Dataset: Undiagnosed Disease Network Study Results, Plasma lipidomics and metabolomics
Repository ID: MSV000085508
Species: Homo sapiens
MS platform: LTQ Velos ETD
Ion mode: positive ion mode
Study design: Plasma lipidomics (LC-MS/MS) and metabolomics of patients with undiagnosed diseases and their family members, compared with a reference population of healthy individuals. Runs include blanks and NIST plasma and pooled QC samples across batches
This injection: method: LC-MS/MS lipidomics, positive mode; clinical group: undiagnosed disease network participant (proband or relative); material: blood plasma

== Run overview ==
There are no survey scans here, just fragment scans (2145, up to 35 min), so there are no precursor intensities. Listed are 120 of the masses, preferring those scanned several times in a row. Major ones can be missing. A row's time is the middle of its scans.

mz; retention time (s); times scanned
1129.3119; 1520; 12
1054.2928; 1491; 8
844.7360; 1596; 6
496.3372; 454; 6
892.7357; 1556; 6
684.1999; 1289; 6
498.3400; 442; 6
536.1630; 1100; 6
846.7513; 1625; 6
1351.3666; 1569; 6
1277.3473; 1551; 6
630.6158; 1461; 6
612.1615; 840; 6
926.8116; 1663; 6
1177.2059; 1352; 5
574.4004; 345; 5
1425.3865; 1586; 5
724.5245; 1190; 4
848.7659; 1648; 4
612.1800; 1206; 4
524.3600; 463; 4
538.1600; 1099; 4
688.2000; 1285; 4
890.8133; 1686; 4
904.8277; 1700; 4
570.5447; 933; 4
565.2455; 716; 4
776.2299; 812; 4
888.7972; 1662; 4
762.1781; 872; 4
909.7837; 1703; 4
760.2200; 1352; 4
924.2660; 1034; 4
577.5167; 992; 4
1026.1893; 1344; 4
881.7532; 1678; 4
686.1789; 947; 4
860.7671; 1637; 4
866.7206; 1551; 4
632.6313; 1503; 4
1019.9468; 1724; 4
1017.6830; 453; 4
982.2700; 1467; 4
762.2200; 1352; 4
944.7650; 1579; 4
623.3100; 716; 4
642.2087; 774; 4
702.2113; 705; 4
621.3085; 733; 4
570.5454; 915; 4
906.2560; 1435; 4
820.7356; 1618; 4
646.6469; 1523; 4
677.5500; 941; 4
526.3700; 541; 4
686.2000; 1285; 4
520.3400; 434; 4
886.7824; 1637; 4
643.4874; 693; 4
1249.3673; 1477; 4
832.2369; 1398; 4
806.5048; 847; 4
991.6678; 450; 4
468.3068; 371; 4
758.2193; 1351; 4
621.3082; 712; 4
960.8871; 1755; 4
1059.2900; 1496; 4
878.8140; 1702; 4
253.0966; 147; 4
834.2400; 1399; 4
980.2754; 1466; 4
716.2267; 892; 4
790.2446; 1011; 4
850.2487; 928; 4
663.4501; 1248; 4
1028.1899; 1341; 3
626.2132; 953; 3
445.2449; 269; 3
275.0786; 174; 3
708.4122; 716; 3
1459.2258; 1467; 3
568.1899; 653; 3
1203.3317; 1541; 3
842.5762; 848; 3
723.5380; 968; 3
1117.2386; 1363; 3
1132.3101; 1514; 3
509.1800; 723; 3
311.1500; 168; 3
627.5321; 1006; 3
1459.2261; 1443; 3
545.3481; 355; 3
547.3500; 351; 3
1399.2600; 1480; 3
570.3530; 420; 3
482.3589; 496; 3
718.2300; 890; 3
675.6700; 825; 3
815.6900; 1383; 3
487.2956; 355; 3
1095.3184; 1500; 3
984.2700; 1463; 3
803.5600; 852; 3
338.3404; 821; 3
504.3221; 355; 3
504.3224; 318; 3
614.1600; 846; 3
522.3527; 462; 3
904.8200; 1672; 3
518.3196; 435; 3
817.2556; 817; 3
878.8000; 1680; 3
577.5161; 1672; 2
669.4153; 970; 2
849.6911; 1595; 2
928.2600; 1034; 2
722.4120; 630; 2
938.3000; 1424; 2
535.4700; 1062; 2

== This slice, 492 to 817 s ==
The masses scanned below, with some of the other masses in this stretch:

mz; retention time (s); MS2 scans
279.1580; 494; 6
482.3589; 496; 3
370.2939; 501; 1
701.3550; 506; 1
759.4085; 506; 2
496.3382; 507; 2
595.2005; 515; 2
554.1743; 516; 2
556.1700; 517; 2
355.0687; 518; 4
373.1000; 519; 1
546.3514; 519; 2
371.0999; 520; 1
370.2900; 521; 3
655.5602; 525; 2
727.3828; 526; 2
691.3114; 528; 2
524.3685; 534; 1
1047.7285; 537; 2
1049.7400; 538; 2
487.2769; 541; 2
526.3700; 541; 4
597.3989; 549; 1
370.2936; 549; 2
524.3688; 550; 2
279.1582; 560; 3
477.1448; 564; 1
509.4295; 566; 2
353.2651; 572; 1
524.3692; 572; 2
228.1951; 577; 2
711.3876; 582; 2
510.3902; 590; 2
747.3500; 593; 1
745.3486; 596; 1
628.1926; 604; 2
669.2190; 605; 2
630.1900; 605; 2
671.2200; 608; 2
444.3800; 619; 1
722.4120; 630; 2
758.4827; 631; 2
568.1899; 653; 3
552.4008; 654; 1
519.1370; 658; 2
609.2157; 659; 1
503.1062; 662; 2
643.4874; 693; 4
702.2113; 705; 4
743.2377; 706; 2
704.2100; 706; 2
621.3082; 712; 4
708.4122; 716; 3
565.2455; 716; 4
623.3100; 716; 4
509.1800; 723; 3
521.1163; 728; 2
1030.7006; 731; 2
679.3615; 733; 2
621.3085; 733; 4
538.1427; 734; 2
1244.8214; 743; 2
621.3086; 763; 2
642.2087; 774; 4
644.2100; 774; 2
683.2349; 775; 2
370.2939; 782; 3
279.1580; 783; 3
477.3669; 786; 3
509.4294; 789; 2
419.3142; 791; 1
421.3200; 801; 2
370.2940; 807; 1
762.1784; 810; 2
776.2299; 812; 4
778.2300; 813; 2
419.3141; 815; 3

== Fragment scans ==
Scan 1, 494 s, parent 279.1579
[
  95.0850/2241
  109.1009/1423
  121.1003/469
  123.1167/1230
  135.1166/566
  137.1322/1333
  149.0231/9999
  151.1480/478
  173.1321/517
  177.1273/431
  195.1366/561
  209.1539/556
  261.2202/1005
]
Likely formula C16H22O4 ([M+H]+, ion C16H23O4+). Class: Benzene and substituted derivatives.
Fragment ions: 95.0850 C7H11+ (C9H12O4 lost) | 109.1009 C8H13+ (C8H10O4 lost) | 121.1003 C9H13+ (C7H10O4 lost) | 123.1167 C9H15+ (C7H8O4 lost) | 135.1166 C10H15+ (C6H8O4 lost) | 137.1322 C10H17+ (C6H6O4 lost) | 149.0231 C8H5O3+ (C8H18O lost) | 151.1480 C11H19+ (C5H4O4 lost) | 173.1321 C13H17+ (C3H6O4 lost) | 177.1273 C12H17O+ (C4H6O3 lost) | 195.1366 C12H19O2+ (C4H4O2 lost) | 209.1539 C13H21O2+ (C3H2O2 lost)

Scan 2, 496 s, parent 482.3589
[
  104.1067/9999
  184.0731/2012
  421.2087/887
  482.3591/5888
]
Likely the lipid LPC O-16:0 (C24H52NO6P, [M+H]+).
Fragment ions: 104.1067 C5H14NO+ | 184.0731 C5H15NO4P+ | 482.3591 precursor

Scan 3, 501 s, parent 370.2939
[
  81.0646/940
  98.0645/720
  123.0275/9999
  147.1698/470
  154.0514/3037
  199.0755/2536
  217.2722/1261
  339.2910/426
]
Tentative composition C21H40NO4+. This scan alone may not settle the call. Some main peaks are unassigned, so the spectrum may be mixed.

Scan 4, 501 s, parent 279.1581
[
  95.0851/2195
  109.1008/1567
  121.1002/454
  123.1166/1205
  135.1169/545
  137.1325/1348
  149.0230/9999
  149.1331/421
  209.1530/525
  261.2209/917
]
Likely formula C16H22O4 ([M+H]+, ion C16H23O4+). Class: Benzene and substituted derivatives.
Fragment ions: 95.0851 C7H11+ (C9H12O4 lost) | 109.1008 C8H13+ (C8H10O4 lost) | 121.1002 C9H13+ (C7H10O4 lost) | 123.1166 C9H15+ (C7H8O4 lost) | 135.1169 C10H15+ (C6H8O4 lost) | 137.1325 C10H17+ (C6H6O4 lost) | 149.0230 C8H5O3+ (C8H18O lost) | 149.1331 C11H17+ (C5H6O4 lost) | 209.1530 C13H21O2+ (C3H2O2 lost)

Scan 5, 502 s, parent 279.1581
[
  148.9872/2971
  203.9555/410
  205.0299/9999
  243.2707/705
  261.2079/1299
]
The ion is C16H23O4+. This scan alone may not settle the call. Some main peaks are unassigned, so the spectrum may be mixed.

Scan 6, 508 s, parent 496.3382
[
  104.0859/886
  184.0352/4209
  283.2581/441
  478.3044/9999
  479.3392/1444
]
The ion is C24H51NO7P+. Class: Glycerophospholipids. This scan alone may not settle the call.

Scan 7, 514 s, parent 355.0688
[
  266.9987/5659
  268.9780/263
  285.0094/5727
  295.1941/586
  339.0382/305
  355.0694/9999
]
Likely siloxane background ion.

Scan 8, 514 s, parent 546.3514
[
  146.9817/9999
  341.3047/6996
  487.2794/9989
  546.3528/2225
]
Likely the lipid LPC 18:0 (C26H54NO7P, [M+Na]+).
Fragment ions: 146.9817 C2H5NaO4P+ | 341.3047 C21H41O3+ | 487.2794 C23H45NaO7P+ (C3H9N lost) | 546.3528 precursor

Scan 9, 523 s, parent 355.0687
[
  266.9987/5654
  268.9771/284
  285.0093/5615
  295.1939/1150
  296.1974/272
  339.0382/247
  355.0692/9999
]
Likely siloxane background ion.

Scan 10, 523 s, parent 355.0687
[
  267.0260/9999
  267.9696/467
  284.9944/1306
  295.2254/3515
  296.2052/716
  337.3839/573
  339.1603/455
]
Likely siloxane background ion. This scan alone may not settle the call.

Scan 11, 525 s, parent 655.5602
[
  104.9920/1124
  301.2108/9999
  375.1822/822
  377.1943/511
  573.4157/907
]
Tentative composition C38H75N2O6+. This scan alone may not settle the call.
Fragment ions: 301.2108 C15H29N2O4+

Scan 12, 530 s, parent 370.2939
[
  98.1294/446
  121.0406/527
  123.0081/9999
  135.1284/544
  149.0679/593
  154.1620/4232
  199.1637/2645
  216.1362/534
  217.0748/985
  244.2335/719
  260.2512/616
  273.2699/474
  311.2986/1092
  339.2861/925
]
Tentative composition C21H40NO4+.

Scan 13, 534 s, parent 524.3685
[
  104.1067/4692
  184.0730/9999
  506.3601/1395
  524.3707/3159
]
[M+H]+ of LPC 18:0, C26H54NO7P (rule-based lipid annotation). Branching and the place of the chain on the backbone are not determined.
Fragment ions: 104.1067 C5H14NO+ | 184.0730 C5H15NO4P+ | 506.3601 C26H53NO6P+ (H2O lost) | 524.3707 precursor

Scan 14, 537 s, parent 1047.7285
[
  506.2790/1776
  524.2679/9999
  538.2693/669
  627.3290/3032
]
Appears at about the same time as scan 13, and the two masses fit one molecule, C26H54NO7P, as [M+H]+ there and [2M+H]+ here. So this ion is probably C52H109N2O14P2+.

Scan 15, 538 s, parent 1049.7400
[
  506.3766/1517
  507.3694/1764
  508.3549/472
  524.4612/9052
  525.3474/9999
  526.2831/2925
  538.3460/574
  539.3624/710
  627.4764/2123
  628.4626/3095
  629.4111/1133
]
Tentative composition C52H109N2O14P2+. The selected precursor is its M+2 isotope peak.

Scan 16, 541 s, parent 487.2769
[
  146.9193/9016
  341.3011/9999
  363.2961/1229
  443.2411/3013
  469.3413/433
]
Tentative composition C23H45NaO7P+. This scan alone may not settle the call.

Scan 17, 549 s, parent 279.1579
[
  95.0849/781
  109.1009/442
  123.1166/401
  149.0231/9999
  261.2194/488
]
Tentatively Dibutyl phthalate, CCCCOC(=O)c1ccccc1C(=O)OCCCC or a related isomer (C16H22O4, [M+H]+). Class: Benzene and substituted derivatives.
Fragment ions: 95.0849 C7H11+ (C9H12O4 lost) | 109.1009 C8H13+ (C8H10O4 lost) | 123.1166 C9H15+ (C7H8O4 lost) | 149.0231 C8H5O3+ (C8H18O lost)

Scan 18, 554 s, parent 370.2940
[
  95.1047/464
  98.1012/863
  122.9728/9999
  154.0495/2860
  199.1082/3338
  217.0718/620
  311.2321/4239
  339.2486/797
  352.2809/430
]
Tentative composition C21H40NO4+. This scan alone may not settle the call. Some main peaks are unassigned, so the spectrum may be mixed.

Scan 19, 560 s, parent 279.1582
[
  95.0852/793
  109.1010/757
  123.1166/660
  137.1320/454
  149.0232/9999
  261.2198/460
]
Tentatively Dibutyl phthalate, CCCCOC(=O)c1ccccc1C(=O)OCCCC or a related isomer (C16H22O4, [M+H]+). Class: Benzene and substituted derivatives.
Fragment ions: 95.0852 C7H11+ (C9H12O4 lost) | 109.1010 C8H13+ (C8H10O4 lost) | 123.1166 C9H15+ (C7H8O4 lost) | 137.1320 C10H17+ (C6H6O4 lost) | 149.0232 C8H5O3+ (C8H18O lost)

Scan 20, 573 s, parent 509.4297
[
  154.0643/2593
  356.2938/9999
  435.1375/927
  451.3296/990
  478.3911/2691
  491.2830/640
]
Tentative composition C30H57N2O4+. This scan alone may not settle the call.

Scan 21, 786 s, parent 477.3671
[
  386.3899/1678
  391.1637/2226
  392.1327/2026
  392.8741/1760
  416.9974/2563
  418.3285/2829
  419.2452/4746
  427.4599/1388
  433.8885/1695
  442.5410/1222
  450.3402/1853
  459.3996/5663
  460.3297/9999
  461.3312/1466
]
Tentative composition C28H49N2O4+. This scan alone may not settle the call. Some main peaks are unassigned, so the spectrum may be mixed.

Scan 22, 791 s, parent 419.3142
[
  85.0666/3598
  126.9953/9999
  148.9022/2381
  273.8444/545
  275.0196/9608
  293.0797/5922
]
The ion is C26H43O4+. This scan alone may not settle the call. Some main peaks are unassigned, so the spectrum may be mixed.

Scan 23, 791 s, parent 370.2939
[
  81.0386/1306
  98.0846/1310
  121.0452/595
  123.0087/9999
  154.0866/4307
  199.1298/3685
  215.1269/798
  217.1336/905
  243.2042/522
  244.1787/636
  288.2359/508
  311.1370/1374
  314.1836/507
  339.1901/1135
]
Tentative composition C21H40NO4+. This scan alone may not settle the call.

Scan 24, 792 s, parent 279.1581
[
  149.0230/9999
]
Likely formula C16H22O4 ([M+H]+, ion C16H23O4+). Class: Benzene and substituted derivatives. This scan alone may not settle the call.
Candidates for C16H22O4 [M+H]+, with the chance of each: Dibutyl phthalate, CCCCOC(=O)c1ccccc1C(=O)OCCCC: 0.29 | Octyl hydrogen phthalate, CCCCCCCCOC(=O)c1ccccc1C(=O)O: 0.06 | Diisobutyl phthalate, CC(C)COC(=O)c1ccccc1C(=O)OCC(C)C: 0.05 | other: 0.60
Fragment ions: 149.0230 C8H5O3+ (C8H18O lost)

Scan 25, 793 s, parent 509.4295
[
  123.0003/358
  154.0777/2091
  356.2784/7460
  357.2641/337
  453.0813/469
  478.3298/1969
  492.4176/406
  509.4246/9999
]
Ranked ion formulas (unconfirmed): C30H57N2O4+, score 0.21.

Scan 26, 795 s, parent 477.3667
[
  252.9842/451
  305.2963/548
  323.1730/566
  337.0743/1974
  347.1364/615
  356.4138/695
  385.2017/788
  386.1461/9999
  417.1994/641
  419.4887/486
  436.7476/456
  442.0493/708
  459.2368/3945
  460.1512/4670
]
Tentative composition C28H49N2O4+. This scan alone may not settle the call. Some main peaks are unassigned, so the spectrum may be mixed.

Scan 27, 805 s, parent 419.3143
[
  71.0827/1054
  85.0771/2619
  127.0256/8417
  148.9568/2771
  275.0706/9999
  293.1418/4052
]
Tentative composition C26H43O4+. This scan alone may not settle the call. Some main peaks are unassigned, so the spectrum may be mixed.

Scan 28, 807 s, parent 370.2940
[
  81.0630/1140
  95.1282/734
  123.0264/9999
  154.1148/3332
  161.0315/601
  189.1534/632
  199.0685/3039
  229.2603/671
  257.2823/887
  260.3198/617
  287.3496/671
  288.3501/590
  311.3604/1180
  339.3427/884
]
Tentative composition C21H40NO4+. This scan alone may not settle the call. Some main peaks are unassigned, so the spectrum may be mixed.

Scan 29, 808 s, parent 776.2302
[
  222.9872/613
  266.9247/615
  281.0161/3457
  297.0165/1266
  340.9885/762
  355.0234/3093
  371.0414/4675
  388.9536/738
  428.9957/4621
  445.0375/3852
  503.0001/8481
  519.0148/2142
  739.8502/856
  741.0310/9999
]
Likely siloxane background ion. This scan alone may not settle the call.

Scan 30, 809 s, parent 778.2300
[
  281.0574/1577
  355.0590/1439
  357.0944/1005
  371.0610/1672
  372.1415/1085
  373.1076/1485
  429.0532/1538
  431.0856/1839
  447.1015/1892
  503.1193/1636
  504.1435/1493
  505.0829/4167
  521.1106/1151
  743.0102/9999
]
Likely siloxane background ion. This scan alone may not settle the call.

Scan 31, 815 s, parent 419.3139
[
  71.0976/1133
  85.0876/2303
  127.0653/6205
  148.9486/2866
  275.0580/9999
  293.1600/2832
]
The ion is C26H43O4+. This scan alone may not settle the call. Some main peaks are unassigned, so the spectrum may be mixed.

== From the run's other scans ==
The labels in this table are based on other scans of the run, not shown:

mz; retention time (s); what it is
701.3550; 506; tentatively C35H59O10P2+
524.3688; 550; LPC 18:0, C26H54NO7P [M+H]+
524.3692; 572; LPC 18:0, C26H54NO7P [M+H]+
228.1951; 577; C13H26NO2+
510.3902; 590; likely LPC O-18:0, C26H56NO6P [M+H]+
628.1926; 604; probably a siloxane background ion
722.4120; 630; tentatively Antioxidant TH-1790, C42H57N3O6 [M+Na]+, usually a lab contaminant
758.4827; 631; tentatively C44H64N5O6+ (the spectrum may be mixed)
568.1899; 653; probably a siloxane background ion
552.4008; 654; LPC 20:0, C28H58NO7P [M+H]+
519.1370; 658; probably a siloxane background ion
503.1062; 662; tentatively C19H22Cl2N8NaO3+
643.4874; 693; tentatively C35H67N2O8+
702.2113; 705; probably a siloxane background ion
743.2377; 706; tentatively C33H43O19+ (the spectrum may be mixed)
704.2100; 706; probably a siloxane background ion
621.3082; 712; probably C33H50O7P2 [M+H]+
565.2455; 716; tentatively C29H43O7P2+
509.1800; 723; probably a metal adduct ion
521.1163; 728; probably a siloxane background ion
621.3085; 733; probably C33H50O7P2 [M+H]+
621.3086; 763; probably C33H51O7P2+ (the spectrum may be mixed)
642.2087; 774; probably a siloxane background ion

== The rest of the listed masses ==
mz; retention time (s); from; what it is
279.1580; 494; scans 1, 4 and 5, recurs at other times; probably C16H22O4 [M+H]+ (perhaps background, or a peak's tail)
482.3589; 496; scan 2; likely LPC O-16:0, C24H52NO6P [M+H]+
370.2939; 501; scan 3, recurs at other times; tentatively C21H40NO4+ (the spectrum may be mixed) (perhaps background, or a peak's tail)
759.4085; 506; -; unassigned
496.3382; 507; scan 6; probably C24H51NO7P+
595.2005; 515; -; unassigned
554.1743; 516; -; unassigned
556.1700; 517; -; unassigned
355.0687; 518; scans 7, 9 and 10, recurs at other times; probably a siloxane background ion (perhaps background, or a peak's tail)
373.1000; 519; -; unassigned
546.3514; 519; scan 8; likely LPC 18:0, C26H54NO7P [M+Na]+
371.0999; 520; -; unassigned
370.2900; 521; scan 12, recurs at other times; tentatively C21H40NO4+ (perhaps background, or a peak's tail)
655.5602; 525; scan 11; tentatively C38H75N2O6+
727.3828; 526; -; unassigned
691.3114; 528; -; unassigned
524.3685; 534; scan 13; LPC 18:0, C26H54NO7P [M+H]+
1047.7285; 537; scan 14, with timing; probably [2M+H]+ of the molecule that gives 524.3685 (LPC 18:0)
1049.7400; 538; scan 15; perhaps an isotope peak of C52H109N2O14P2+
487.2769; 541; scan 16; tentatively C23H45NaO7P+
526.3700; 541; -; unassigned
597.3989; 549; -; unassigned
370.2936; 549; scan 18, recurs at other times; tentatively C21H40NO4+ (the spectrum may be mixed) (perhaps background, or a peak's tail)
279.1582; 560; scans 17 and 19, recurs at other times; tentatively Dibutyl phthalate or an isomer, C16H22O4 [M+H]+, usually a lab contaminant (perhaps background, or a peak's tail)
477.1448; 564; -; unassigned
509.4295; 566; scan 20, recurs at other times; tentatively C30H57N2O4+ (perhaps background, or a peak's tail)
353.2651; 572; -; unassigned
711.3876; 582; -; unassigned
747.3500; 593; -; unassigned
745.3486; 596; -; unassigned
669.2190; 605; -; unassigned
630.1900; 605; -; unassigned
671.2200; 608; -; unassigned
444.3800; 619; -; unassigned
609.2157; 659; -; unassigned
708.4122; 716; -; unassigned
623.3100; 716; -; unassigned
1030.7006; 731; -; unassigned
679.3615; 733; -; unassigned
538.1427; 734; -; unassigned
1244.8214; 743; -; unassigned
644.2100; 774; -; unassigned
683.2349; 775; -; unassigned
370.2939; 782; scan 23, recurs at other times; tentatively C21H40NO4+ (perhaps background, or a peak's tail)
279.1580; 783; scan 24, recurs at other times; probably C16H22O4 [M+H]+ (perhaps background, or a peak's tail)
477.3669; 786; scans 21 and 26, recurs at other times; tentatively C28H49N2O4+ (the spectrum may be mixed) (perhaps background, or a peak's tail)
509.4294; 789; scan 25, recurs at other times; unassigned (perhaps background, or a peak's tail)
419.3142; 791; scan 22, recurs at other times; probably C26H43O4+ (the spectrum may be mixed) (perhaps background, or a peak's tail)
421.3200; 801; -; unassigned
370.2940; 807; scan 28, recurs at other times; tentatively C21H40NO4+ (the spectrum may be mixed) (perhaps background, or a peak's tail)
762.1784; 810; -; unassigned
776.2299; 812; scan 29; probably a siloxane background ion
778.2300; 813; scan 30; probably a siloxane background ion
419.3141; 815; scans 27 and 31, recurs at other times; tentatively C26H43O4+ (the spectrum may be mixed) (perhaps background, or a peak's tail)

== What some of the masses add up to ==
- At 534 s, 2 masses probably come from one molecule, LPC 18:0 (C26H54NO7P): 524.3685 [M+H]+ and 1047.7285 [2M+H]+.